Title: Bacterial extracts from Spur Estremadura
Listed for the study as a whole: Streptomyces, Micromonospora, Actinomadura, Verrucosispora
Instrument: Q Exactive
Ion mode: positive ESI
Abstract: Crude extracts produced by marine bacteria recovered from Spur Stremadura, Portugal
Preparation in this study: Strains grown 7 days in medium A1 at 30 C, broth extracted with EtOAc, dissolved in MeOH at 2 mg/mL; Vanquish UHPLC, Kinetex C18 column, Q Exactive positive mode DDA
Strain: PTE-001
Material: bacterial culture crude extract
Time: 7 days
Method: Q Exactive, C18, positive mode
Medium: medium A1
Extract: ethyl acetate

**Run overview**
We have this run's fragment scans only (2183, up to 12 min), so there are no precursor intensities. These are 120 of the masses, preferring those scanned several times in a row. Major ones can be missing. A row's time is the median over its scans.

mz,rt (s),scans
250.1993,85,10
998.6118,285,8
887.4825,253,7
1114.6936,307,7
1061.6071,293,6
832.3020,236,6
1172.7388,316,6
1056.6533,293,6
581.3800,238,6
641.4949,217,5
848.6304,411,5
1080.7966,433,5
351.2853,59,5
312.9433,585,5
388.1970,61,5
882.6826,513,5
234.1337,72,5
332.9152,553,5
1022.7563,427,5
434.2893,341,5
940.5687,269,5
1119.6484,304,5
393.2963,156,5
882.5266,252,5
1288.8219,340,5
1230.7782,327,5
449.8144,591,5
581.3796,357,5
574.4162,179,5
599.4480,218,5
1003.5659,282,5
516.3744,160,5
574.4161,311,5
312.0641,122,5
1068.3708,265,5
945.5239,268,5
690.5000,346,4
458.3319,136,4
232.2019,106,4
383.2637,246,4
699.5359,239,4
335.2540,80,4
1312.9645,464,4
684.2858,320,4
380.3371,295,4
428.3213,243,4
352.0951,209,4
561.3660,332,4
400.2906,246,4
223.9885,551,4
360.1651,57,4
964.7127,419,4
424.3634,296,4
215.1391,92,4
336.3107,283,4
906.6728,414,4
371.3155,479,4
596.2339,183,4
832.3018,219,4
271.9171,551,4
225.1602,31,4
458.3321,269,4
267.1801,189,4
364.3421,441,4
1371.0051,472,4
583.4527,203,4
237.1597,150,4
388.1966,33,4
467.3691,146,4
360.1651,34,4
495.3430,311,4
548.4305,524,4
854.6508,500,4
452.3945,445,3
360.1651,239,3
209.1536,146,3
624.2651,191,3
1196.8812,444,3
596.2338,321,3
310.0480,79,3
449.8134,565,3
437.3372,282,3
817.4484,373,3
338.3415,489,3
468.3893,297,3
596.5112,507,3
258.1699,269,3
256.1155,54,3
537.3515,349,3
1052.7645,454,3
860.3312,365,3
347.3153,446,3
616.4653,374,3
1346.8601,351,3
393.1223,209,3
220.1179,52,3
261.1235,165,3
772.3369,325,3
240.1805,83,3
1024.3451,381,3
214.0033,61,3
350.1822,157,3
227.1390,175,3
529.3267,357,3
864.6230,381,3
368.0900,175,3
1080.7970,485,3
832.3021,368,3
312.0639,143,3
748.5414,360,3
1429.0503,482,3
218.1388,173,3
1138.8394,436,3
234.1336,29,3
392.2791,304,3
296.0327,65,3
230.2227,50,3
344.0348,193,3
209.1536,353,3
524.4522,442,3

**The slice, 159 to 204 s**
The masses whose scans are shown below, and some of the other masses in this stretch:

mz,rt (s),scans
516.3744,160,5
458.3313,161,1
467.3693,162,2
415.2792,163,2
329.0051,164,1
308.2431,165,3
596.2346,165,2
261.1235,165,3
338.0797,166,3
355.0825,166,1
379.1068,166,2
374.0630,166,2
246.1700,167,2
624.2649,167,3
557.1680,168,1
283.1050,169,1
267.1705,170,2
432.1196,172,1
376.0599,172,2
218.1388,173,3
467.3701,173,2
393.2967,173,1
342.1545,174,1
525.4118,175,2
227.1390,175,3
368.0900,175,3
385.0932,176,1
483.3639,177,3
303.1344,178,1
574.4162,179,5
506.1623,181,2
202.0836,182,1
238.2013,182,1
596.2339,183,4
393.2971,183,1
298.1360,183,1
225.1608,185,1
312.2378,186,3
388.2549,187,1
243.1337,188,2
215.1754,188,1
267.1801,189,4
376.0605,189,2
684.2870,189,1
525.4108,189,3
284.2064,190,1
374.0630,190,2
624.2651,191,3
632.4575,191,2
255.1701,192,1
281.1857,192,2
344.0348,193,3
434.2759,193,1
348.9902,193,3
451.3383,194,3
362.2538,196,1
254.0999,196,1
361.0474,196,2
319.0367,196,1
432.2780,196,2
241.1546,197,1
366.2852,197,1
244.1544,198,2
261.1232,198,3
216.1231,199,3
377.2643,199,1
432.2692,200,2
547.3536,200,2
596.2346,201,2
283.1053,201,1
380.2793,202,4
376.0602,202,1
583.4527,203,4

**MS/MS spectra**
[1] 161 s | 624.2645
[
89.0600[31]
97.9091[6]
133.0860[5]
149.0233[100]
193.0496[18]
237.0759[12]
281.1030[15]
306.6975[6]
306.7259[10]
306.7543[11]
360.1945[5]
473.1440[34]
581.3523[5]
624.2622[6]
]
C30H42NO13+; most likely C30H38O13 as [M+NH4]+. No structure assigned. Confidence 0.84.
Peak formulas, by exact mass:
624.2622: C30H42NO13+ precursor
237.0759: C12H13O5+
193.0496: C10H9O4+
149.0233: C8H5O3+
133.0860: C6H13O3+
89.0600: C4H9O2+

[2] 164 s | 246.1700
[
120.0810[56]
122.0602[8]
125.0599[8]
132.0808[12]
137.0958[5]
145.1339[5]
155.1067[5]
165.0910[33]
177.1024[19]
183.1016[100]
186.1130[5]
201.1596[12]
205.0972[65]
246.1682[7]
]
Ion formula C12H24NO4+; adduct and structure open. Confidence 1.00.
Peak formulas, by exact mass:
246.1682: C12H24NO4+ precursor
186.1130: C9H16NO3+ (C3H8O lost)
183.1016: C10H15O3+
165.0910: C10H13O2+
155.1067: C9H15O2+ (C3H9NO2 lost)
137.0958: C9H13O+
125.0599: C7H9O2+

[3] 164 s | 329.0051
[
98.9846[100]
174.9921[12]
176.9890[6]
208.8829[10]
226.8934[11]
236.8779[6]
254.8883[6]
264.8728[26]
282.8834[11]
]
Reads as inorganic or metal-containing ion. Confidence 0.80.

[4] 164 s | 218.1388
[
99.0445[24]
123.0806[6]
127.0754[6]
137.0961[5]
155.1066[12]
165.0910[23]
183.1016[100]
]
Ion formula C10H20NO4+; adduct and structure open. Confidence 1.00.
Peak formulas, by exact mass:
183.1016: C10H15O3+ (H2O + NH3 lost)
165.0910: C10H13O2+ (2 H2O + NH3 lost)
155.1066: C9H15O2+ (CH5NO2 lost)
137.0961: C9H13O+
127.0754: C7H11O2+ (C3H9NO2 lost)
123.0806: C8H11O+
99.0445: C5H7O2+ (C5H13NO2 lost)

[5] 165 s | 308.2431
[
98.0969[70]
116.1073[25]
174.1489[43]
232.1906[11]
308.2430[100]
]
C15H34NO5+; most likely C15H33NO5 as [M+H]+. No structure assigned. Confidence 0.92.
Peak formulas, by exact mass:
308.2430: C15H34NO5+ precursor
232.1906: C12H26NO3+ (C3H8O2 lost)
174.1489: C9H20NO2+ (C6H14O3 lost)
116.1073: C6H14NO+ (C9H20O4 lost)
98.0969: C6H12N+

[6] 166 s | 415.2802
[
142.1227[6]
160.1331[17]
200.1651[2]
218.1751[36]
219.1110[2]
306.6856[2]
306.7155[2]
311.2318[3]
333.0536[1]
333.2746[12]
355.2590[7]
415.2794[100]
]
Candidate ion formulas, none certain: C21H39N2O6+, score 0.67. If right, neutral C21H38N2O6, [M+H]+. Under C21H39N2O6+: assigned product ions: 355.2590 C19H35N2O4+, 333.2746 C17H37N2O4+, 218.1751 C11H24NO3+, 200.1651 C11H22NO2+, 160.1331 C8H18NO2+, 142.1227 C8H16NO+. Neutral losses: C2H4O2 to 355.2590.

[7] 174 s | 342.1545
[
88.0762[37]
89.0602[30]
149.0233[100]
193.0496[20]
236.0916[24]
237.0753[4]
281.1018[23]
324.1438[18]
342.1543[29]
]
Ion formula C16H24NO7+; adduct and structure open. Confidence 1.00. Likely class: Benzene and substituted derivatives.
Peak formulas, by exact mass:
342.1543: C16H24NO7+ precursor
324.1438: C16H22NO6+ (H2O lost)
281.1018: C14H17O6+ (C2H7NO lost)
237.0753: C12H13O5+ (C4H11NO2 lost)
236.0916: C12H14NO4+ (C4H10O3 lost)
193.0496: C10H9O4+ (C6H15NO3 lost)
149.0233: C8H5O3+ (C8H19NO4 lost)
89.0602: C4H9O2+
88.0762: C4H10NO+

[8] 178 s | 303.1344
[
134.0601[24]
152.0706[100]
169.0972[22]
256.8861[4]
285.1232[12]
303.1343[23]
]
Ion formula C16H19N2O4+; adduct and structure open. Confidence 0.97.
Peak formulas, by exact mass:
303.1343: C16H19N2O4+ precursor
285.1232: C16H17N2O3+ (H2O lost)
169.0972: C8H13N2O2+ (C8H6O2 lost)
152.0706: C8H10NO2+ (C8H9NO2 lost)
134.0601: C8H8NO+ (C8H11NO3 lost)

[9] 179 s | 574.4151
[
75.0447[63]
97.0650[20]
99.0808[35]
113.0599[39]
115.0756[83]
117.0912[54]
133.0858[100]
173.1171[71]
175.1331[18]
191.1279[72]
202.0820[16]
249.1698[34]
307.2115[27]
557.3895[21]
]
C27H60NO11+; most likely C27H56O11 as [M+NH4]+. No structure assigned. Confidence 0.93.
Peak formulas, by exact mass:
557.3895: C27H57O11+ (NH3 lost)
307.2115: C15H31O6+
249.1698: C12H25O5+
191.1279: C9H19O4+
175.1331: C9H19O3+
173.1171: C9H17O3+
133.0858: C6H13O3+
117.0912: C6H13O2+
115.0756: C6H11O2+
113.0599: C6H9O2+
99.0808: C6H11O+
97.0650: C6H9O+
75.0447: C3H7O2+

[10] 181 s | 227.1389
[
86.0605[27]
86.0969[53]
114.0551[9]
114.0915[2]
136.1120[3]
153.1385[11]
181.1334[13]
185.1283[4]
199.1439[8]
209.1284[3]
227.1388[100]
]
Ion formula C11H19N2O3+; adduct and structure open. Confidence 1.00. Likely class: Carboxylic acids and derivatives.
Peak formulas, by exact mass:
227.1388: C11H19N2O3+ precursor
209.1284: C11H17N2O2+ (H2O lost)
199.1439: C10H19N2O2+ (CO lost)
185.1283: C9H17N2O2+ (C2H2O lost)
181.1334: C10H17N2O+ (CH2O2 lost)
153.1385: C9H17N2+ (C2H2O3 lost)
136.1120: C9H14N+ (C2H5NO3 lost)
114.0915: C6H12NO+ (C5H7NO2 lost)
114.0551: C5H8NO2+ (C6H11NO lost)
86.0969: C5H12N+ (C6H7NO3 lost)
86.0605: C4H8NO+ (C7H11NO2 lost)

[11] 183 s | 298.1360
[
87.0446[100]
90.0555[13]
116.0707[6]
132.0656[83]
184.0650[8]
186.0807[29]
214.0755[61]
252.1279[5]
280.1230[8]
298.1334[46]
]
By mass alone: 132.0656 C5H10NO3+, 116.0707 C5H10NO2+, 90.0555 C3H8NO2+, 87.0446 C4H7O2+.

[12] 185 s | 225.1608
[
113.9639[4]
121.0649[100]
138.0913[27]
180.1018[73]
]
Ion formula C12H21N2O2+; adduct and structure open. Confidence 1.00. Likely class: Phenols.
Peak formulas, by exact mass:
180.1018: C10H14NO2+ (C2H7N lost)
138.0913: C8H12NO+ (C4H9NO lost)
121.0649: C8H9O+ (C4H12N2O lost)
Chance of each structure for C12H17NO2 [M+NH4]+:
C4 0 N-Acyl Tyramine, CCCC(=O)NCCc1ccc(O)cc1, p=0.20
none of these, p=0.80

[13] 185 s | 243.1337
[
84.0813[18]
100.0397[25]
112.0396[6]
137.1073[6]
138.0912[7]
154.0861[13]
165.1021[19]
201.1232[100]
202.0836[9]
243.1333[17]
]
Putatively UNII-73HDP58ZFK (C11H18N2O4, [M+H]+): CC(=O)N(O)CCCCCN1C(=O)CCC1=O The isomer CC(=O)N(O)CCCCCn1c(O)ccc1O fits about as well. (Organic acids and derivatives / Carboxylic acids and derivatives).
Peak formulas, by exact mass:
243.1333: C11H19N2O4+ precursor
201.1232: C9H17N2O3+ (C2H2O lost)
165.1021: C9H13N2O+ (C2H6O3 lost)
154.0861: C8H12NO2+ (C3H7NO2 lost)
138.0912: C8H12NO+ (C3H7NO3 lost)
137.1073: C8H13N2+ (C3H6O4 lost)
112.0396: C5H6NO2+ (C6H13NO2 lost)
100.0397: C4H6NO2+ (C7H13NO2 lost)
84.0813: C5H10N+ (C6H9NO4 lost)

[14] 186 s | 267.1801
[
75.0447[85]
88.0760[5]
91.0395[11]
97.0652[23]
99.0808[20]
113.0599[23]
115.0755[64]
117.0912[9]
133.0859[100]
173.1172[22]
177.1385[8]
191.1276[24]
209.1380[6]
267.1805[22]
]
C12H27O6+; most likely C12H26O6 as [M+H]+. No structure assigned. Confidence 0.99.
Peak formulas, by exact mass:
267.1805: C12H27O6+ precursor
209.1380: C9H21O5+ (C3H6O lost)
191.1276: C9H19O4+ (C3H8O2 lost)
173.1172: C9H17O3+
133.0859: C6H13O3+ (C6H14O3 lost)
117.0912: C6H13O2+ (C6H14O4 lost)
115.0755: C6H11O2+
113.0599: C6H9O2+
99.0808: C6H11O+
97.0652: C6H9O+
91.0395: C3H7O3+ (C9H20O3 lost)
75.0447: C3H7O2+ (C9H20O4 lost)
Chance of each structure for C12H26O6 [M+H]+:
1-[2,3-bis(2-hydroxypropoxy)propoxy]propan-2-ol, CC(O)COCC(COCC(C)O)OCC(C)O, p=0.17
CC(O)COCC(O)COCC(C)OCC(C)O (in silico), p=0.07
3-[2,3-bis(3-hydroxypropoxy)propoxy]propan-1-ol, OCCCOCC(COCCCO)OCCCO, p=0.04
2-[2,3-bis(2-hydroxypropoxy)propoxy]propan-1-ol, CC(O)COCC(COC(C)CO)OCC(C)O, p=0.04
none of these, p=0.68

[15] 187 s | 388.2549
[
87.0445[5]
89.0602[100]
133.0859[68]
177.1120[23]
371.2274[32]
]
Best structure, with high confidence: Octaethylene glycol, OCCOCCOCCOCCOCCOCCOCCOCCO (C16H34O9, [M+NH4]+). Confidence 0.91. Likely class: Organooxygen compounds.
Peak formulas, by exact mass:
371.2274: C16H35O9+ (NH3 lost)
177.1120: C8H17O4+ (*CCOCCOCCOCCO)
133.0859: C6H13O3+ (*CCOCCOCCO)
89.0602: C4H9O2+ (*CCOCCO)
87.0445: C4H7O2+
Chance of each structure for C16H34O9 [M+NH4]+:
Octaethylene glycol, OCCOCCOCCOCCOCCOCCOCCOCCO, p=0.91
none of these, p=0.09

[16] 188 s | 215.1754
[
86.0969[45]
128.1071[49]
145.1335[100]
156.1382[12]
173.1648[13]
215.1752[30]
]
Ion formula C11H23N2O2+; adduct and structure open. Confidence 1.00. Likely class: Carboxylic acids and derivatives.
Peak formulas, by exact mass:
215.1752: C11H23N2O2+ precursor
173.1648: C9H21N2O+ (C2H2O lost)
156.1382: C9H18NO+ (C2H5NO lost)
145.1335: C7H17N2O+ (C4H6O lost)
128.1071: C7H14NO+ (C4H9NO lost)
86.0969: C5H12N+ (C6H11NO2 lost)

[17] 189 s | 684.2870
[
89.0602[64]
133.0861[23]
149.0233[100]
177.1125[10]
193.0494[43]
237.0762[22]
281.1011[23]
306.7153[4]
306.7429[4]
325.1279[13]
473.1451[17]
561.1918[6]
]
C32H46NO15+; most likely C32H42O15 as [M+NH4]+. No structure assigned. Confidence 0.95. Likely class: Benzene and substituted derivatives.
Peak formulas, by exact mass:
325.1279: C16H21O7+
281.1011: C14H17O6+
237.0762: C12H13O5+
193.0494: C10H9O4+
177.1125: C8H17O4+
149.0233: C8H5O3+
133.0861: C6H13O3+
89.0602: C4H9O2+
Chance of each structure for C32H42O15 [M+NH4]+:
O=C(OCCOCCO)c1ccccc1C(=O)OCCOCCOC(=O)c1ccccc1C(=O)OCCOCCOCCOCCO (in silico), p=0.16
none of these, p=0.84

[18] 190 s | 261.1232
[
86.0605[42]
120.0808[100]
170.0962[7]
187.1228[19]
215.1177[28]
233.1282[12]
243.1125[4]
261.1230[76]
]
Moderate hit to cyclo(-L-Phe-D-6-Hyp), C1(Cc2ccccc2)NC(=O)C2(O)CCCN2C1=O; C14H16N2O3 as [M+H]+. The formula is firmer than the structure.
Peak formulas, by exact mass:
261.1230: C14H17N2O3+ precursor
215.1177: C13H15N2O+ (CH2O2 lost)
187.1228: C12H15N2+ (C2H2O3 lost)
170.0962: C12H12N+ (C2H5NO3 lost)
120.0808: C8H10N+ (C6H7NO3 lost)
86.0605: C4H8NO+ (C10H9NO2 lost)

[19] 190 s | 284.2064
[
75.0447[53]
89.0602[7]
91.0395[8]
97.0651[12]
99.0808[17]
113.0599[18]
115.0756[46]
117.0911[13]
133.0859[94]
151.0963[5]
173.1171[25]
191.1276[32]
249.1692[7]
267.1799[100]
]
Comes out with scan 14, and the two masses fit one molecule, C12H26O6, as [M+H]+ there and [M+NH4]+ here. So this ion is probably C12H30NO6+.
Peak formulas, by exact mass:
267.1799: C12H27O6+ (NH3 lost)
249.1692: C12H25O5+ (H2O + NH3 lost)
191.1276: C9H19O4+
173.1171: C9H17O3+
151.0963: C6H15O4+ (C6H15NO2 lost)
133.0859: C6H13O3+
117.0911: C6H13O2+
115.0756: C6H11O2+
113.0599: C6H9O2+
99.0808: C6H11O+
97.0651: C6H9O+
91.0395: C3H7O3+
89.0602: C4H9O2+
75.0447: C3H7O2+
Chance of each structure for C12H26O6 [M+NH4]+:
3-[2,3-bis(3-hydroxypropoxy)propoxy]propan-1-ol, OCCCOCC(COCCCO)OCCCO, p=0.23
1-[2,3-bis(2-hydroxypropoxy)propoxy]propan-2-ol, CC(O)COCC(COCC(C)O)OCC(C)O, p=0.10
none of these, p=0.67

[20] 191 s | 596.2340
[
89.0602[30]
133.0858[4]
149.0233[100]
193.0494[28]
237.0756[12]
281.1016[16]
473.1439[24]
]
C28H38NO13+; most likely C28H34O13 as [M+NH4]+. No structure assigned. Confidence 0.99.
Peak formulas, by exact mass:
281.1016: C14H17O6+
237.0756: C12H13O5+
193.0494: C10H9O4+
149.0233: C8H5O3+
133.0858: C6H13O3+
89.0602: C4H9O2+
Chance of each structure for C28H34O13 [M+NH4]+:
O=C(OCCOCCO)c1ccccc1C(=O)OCCOCCOC(=O)c1ccccc1C(=O)OCCOCCO, p=0.16
none of these, p=0.84

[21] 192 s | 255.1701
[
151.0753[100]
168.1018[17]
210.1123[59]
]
C13H23N2O3+; most likely C13H19NO3 as [M+NH4]+. No structure assigned. Confidence 0.86.
Peak formulas, by exact mass:
210.1123: C11H16NO3+ (C2H7N lost)
168.1018: C9H14NO2+ (C4H9NO lost)
151.0753: C9H11O2+ (C4H12N2O lost)
Chance of each structure for C13H19NO3 [M+NH4]+:
CCCC(=O)NCCc1ccc(O)c(OC)c1 (in silico), p=0.15
COc1cc(CCNC(=O)C(C)C)ccc1O (in silico), p=0.06
none of these, p=0.79

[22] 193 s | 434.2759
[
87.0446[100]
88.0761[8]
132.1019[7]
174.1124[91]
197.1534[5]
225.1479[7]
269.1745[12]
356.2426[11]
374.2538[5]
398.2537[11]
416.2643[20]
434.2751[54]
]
C21H40NO8+; most likely C21H39NO8 as [M+H]+. No structure assigned. Confidence 0.77.
Peak formulas, by exact mass:
434.2751: C21H40NO8+ precursor
416.2643: C21H38NO7+ (H2O lost)
398.2537: C21H36NO6+ (2 H2O lost)
374.2538: C19H36NO6+ (C2H4O2 lost)
356.2426: C19H34NO5+ (C2H6O3 lost)
269.1745: C15H25O4+ (C6H15NO4 lost)
225.1479: C13H21O3+
197.1534: C12H21O2+
174.1124: C8H16NO3+
132.1019: C6H14NO2+
88.0761: C4H10NO+
87.0446: C4H7O2+

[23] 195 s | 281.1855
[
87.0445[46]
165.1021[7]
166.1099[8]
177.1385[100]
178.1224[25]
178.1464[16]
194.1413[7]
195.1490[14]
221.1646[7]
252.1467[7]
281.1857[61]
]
C15H25N2O3+; most likely C15H24N2O3 as [M+H]+. No structure assigned. Confidence 0.94. Likely class: Benzene and substituted derivatives.
Peak formulas, by exact mass:
281.1857: C15H25N2O3+ precursor
221.1646: C13H21N2O+ (C2H4O2 lost)
195.1490: C11H19N2O+ (C4H6O2 lost)
178.1464: C11H18N2+•
178.1224: C11H16NO+ (C4H9NO2 lost)
177.1385: C11H17N2+ (C4H8O3 lost)
165.1021: C9H13N2O+ (C6H12O2 lost)
87.0445: C4H7O2+ (C11H18N2O lost)

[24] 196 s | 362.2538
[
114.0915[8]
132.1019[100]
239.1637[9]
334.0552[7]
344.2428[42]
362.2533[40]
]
Best ion formula, uncertain: C18H36NO6+. Confidence 0.67.
Peak formulas, by exact mass:
362.2533: C18H36NO6+ precursor
344.2428: C18H34NO5+ (H2O lost)
132.1019: C6H14NO2+
114.0915: C6H12NO+

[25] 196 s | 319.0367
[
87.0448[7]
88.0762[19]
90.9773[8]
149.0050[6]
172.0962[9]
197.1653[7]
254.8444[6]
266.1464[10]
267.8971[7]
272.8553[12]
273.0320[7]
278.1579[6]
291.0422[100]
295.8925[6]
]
Neutral losses: CO to 291.0422. By mass alone: 88.0762 C4H10NO+.

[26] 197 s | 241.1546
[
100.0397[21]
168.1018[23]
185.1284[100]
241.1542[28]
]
C12H21N2O3+; most likely C12H20N2O3 as [M+H]+. No structure assigned. Confidence 0.87.
Peak formulas, by exact mass:
241.1542: C12H21N2O3+ precursor
185.1284: C9H17N2O2+ (C3H4O lost)
168.1018: C9H14NO2+ (C3H7NO lost)
100.0397: C4H6NO2+ (C8H15NO lost)

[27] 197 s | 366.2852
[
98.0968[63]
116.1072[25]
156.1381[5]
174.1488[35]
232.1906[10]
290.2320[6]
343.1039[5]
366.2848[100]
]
Ion formula C18H40NO6+; adduct and structure open. Confidence 0.95.
Peak formulas, by exact mass:
366.2848: C18H40NO6+ precursor
290.2320: C15H32NO4+ (C3H8O2 lost)
232.1906: C12H26NO3+ (C6H14O3 lost)
174.1488: C9H20NO2+ (C9H20O4 lost)
156.1381: C9H18NO+
116.1072: C6H14NO+
98.0968: C6H12N+

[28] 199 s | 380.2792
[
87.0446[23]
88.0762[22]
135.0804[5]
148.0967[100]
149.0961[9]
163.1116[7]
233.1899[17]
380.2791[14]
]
Ion formula C22H38NO4+; adduct and structure open. Confidence 0.99.
Peak formulas, by exact mass:
380.2791: C22H38NO4+ precursor
233.1899: C16H25O+ (C6H13NO3 lost)
163.1116: C11H15O+
149.0961: C10H13O+
148.0967: C6H14NO3+
135.0804: C9H11O+
88.0762: C4H10NO+
87.0446: C4H7O2+

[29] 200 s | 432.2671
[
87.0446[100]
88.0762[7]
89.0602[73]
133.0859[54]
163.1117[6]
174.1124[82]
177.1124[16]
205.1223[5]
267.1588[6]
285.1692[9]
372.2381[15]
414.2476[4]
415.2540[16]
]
By mass alone: 174.1124 C8H16NO3+, 163.1117 C11H15O+, 133.0859 C6H13O3+, 89.0602 C4H9O2+, 88.0762 C4H10NO+, 87.0446 C4H7O2+. Often a marker: 133.0859 (polyethylene glycol unit), 89.0602 (polyethylene glycol unit); isomers are possible.

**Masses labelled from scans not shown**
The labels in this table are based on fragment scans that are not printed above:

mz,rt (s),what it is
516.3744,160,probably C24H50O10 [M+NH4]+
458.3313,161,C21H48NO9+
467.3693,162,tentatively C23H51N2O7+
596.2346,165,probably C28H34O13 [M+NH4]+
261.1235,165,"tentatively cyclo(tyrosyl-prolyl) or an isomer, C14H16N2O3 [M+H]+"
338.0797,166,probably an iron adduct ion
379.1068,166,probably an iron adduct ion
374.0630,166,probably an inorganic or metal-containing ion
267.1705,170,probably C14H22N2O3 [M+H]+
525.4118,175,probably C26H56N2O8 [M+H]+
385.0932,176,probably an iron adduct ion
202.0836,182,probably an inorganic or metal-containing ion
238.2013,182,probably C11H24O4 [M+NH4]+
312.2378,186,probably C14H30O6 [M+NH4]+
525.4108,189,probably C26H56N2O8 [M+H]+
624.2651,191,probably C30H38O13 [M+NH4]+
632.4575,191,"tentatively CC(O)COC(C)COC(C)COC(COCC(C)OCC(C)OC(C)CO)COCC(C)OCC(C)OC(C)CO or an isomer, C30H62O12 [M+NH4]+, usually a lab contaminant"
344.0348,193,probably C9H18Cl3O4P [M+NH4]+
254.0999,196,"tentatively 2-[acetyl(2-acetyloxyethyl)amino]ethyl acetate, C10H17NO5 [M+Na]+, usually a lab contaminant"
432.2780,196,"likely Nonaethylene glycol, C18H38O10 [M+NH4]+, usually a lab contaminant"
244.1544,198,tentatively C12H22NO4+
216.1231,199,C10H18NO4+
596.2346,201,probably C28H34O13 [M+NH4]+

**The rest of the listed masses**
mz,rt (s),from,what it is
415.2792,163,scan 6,unknown
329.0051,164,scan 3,probably an inorganic or metal-containing ion
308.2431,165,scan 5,probably C15H33NO5 [M+H]+
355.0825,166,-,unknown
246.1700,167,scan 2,C12H24NO4+
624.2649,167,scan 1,probably C30H38O13 [M+NH4]+
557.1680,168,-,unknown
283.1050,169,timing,probably [M+Na]+ of the molecule that gives 261.1235 (tentatively cyclo(tyrosyl-prolyl) or an isomer)
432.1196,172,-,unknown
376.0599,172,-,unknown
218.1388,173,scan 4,C10H20NO4+
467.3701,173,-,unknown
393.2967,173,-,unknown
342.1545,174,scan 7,C16H24NO7+
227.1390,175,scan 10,C11H19N2O3+
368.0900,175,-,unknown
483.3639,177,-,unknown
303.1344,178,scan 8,C16H19N2O4+
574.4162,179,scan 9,probably C27H56O11 [M+NH4]+
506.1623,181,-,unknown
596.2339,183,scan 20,probably C28H34O13 [M+NH4]+
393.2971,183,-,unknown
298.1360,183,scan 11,unknown
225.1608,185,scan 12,C12H21N2O2+
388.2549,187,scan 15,"Octaethylene glycol, C16H34O9 [M+NH4]+, usually a lab contaminant"
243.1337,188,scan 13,"putatively UNII-73HDP58ZFK or an isomer, C11H18N2O4 [M+H]+"
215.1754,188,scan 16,C11H23N2O2+
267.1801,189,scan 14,probably C12H26O6 [M+H]+
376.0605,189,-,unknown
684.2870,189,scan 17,probably C32H42O15 [M+NH4]+
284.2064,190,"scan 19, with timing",probably [M+NH4]+ of the molecule that gives 267.1801 (C12H26O6)
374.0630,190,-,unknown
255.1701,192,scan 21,probably C13H19NO3 [M+NH4]+
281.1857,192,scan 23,probably C15H24N2O3 [M+H]+
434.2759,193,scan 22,probably C21H39NO8 [M+H]+
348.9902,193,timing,probably [M+Na]+ of the molecule that gives 344.0348 (C9H18Cl3O4P)
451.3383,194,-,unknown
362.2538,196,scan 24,tentatively C18H36NO6+
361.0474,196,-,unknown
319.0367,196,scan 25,unknown
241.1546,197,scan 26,probably C12H20N2O3 [M+H]+
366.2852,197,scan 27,C18H40NO6+
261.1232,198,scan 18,"tentatively cyclo(-L-Phe-D-6-Hyp) or an isomer, C14H16N2O3 [M+H]+"
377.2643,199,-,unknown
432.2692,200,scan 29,unknown
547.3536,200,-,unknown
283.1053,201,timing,probably [M+Na]+ of the molecule that gives 261.1232 (tentatively cyclo(-L-Phe-D-6-Hyp) or an isomer)
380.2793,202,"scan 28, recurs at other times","C22H38NO4+ (perhaps background, or a peak's tail)"
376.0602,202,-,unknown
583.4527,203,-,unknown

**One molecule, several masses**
- At 165 s, 2 masses probably come from one molecule, tentatively cyclo(tyrosyl-prolyl) or an isomer (C14H16N2O3): 261.1235 [M+H]+ and 283.1050 [M+Na]+.
- At 189 s, 2 masses probably come from one molecule, C12H26O6: 267.1801 [M+H]+ and 284.2064 [M+NH4]+.
- At 193 s, 2 masses probably come from one molecule, C9H18Cl3O4P: 344.0348 [M+NH4]+ and 348.9902 [M+Na]+.
- At 198 s, 2 masses probably come from one molecule, tentatively cyclo(-L-Phe-D-6-Hyp) or an isomer (C14H16N2O3): 261.1232 [M+H]+ and 283.1053 [M+Na]+.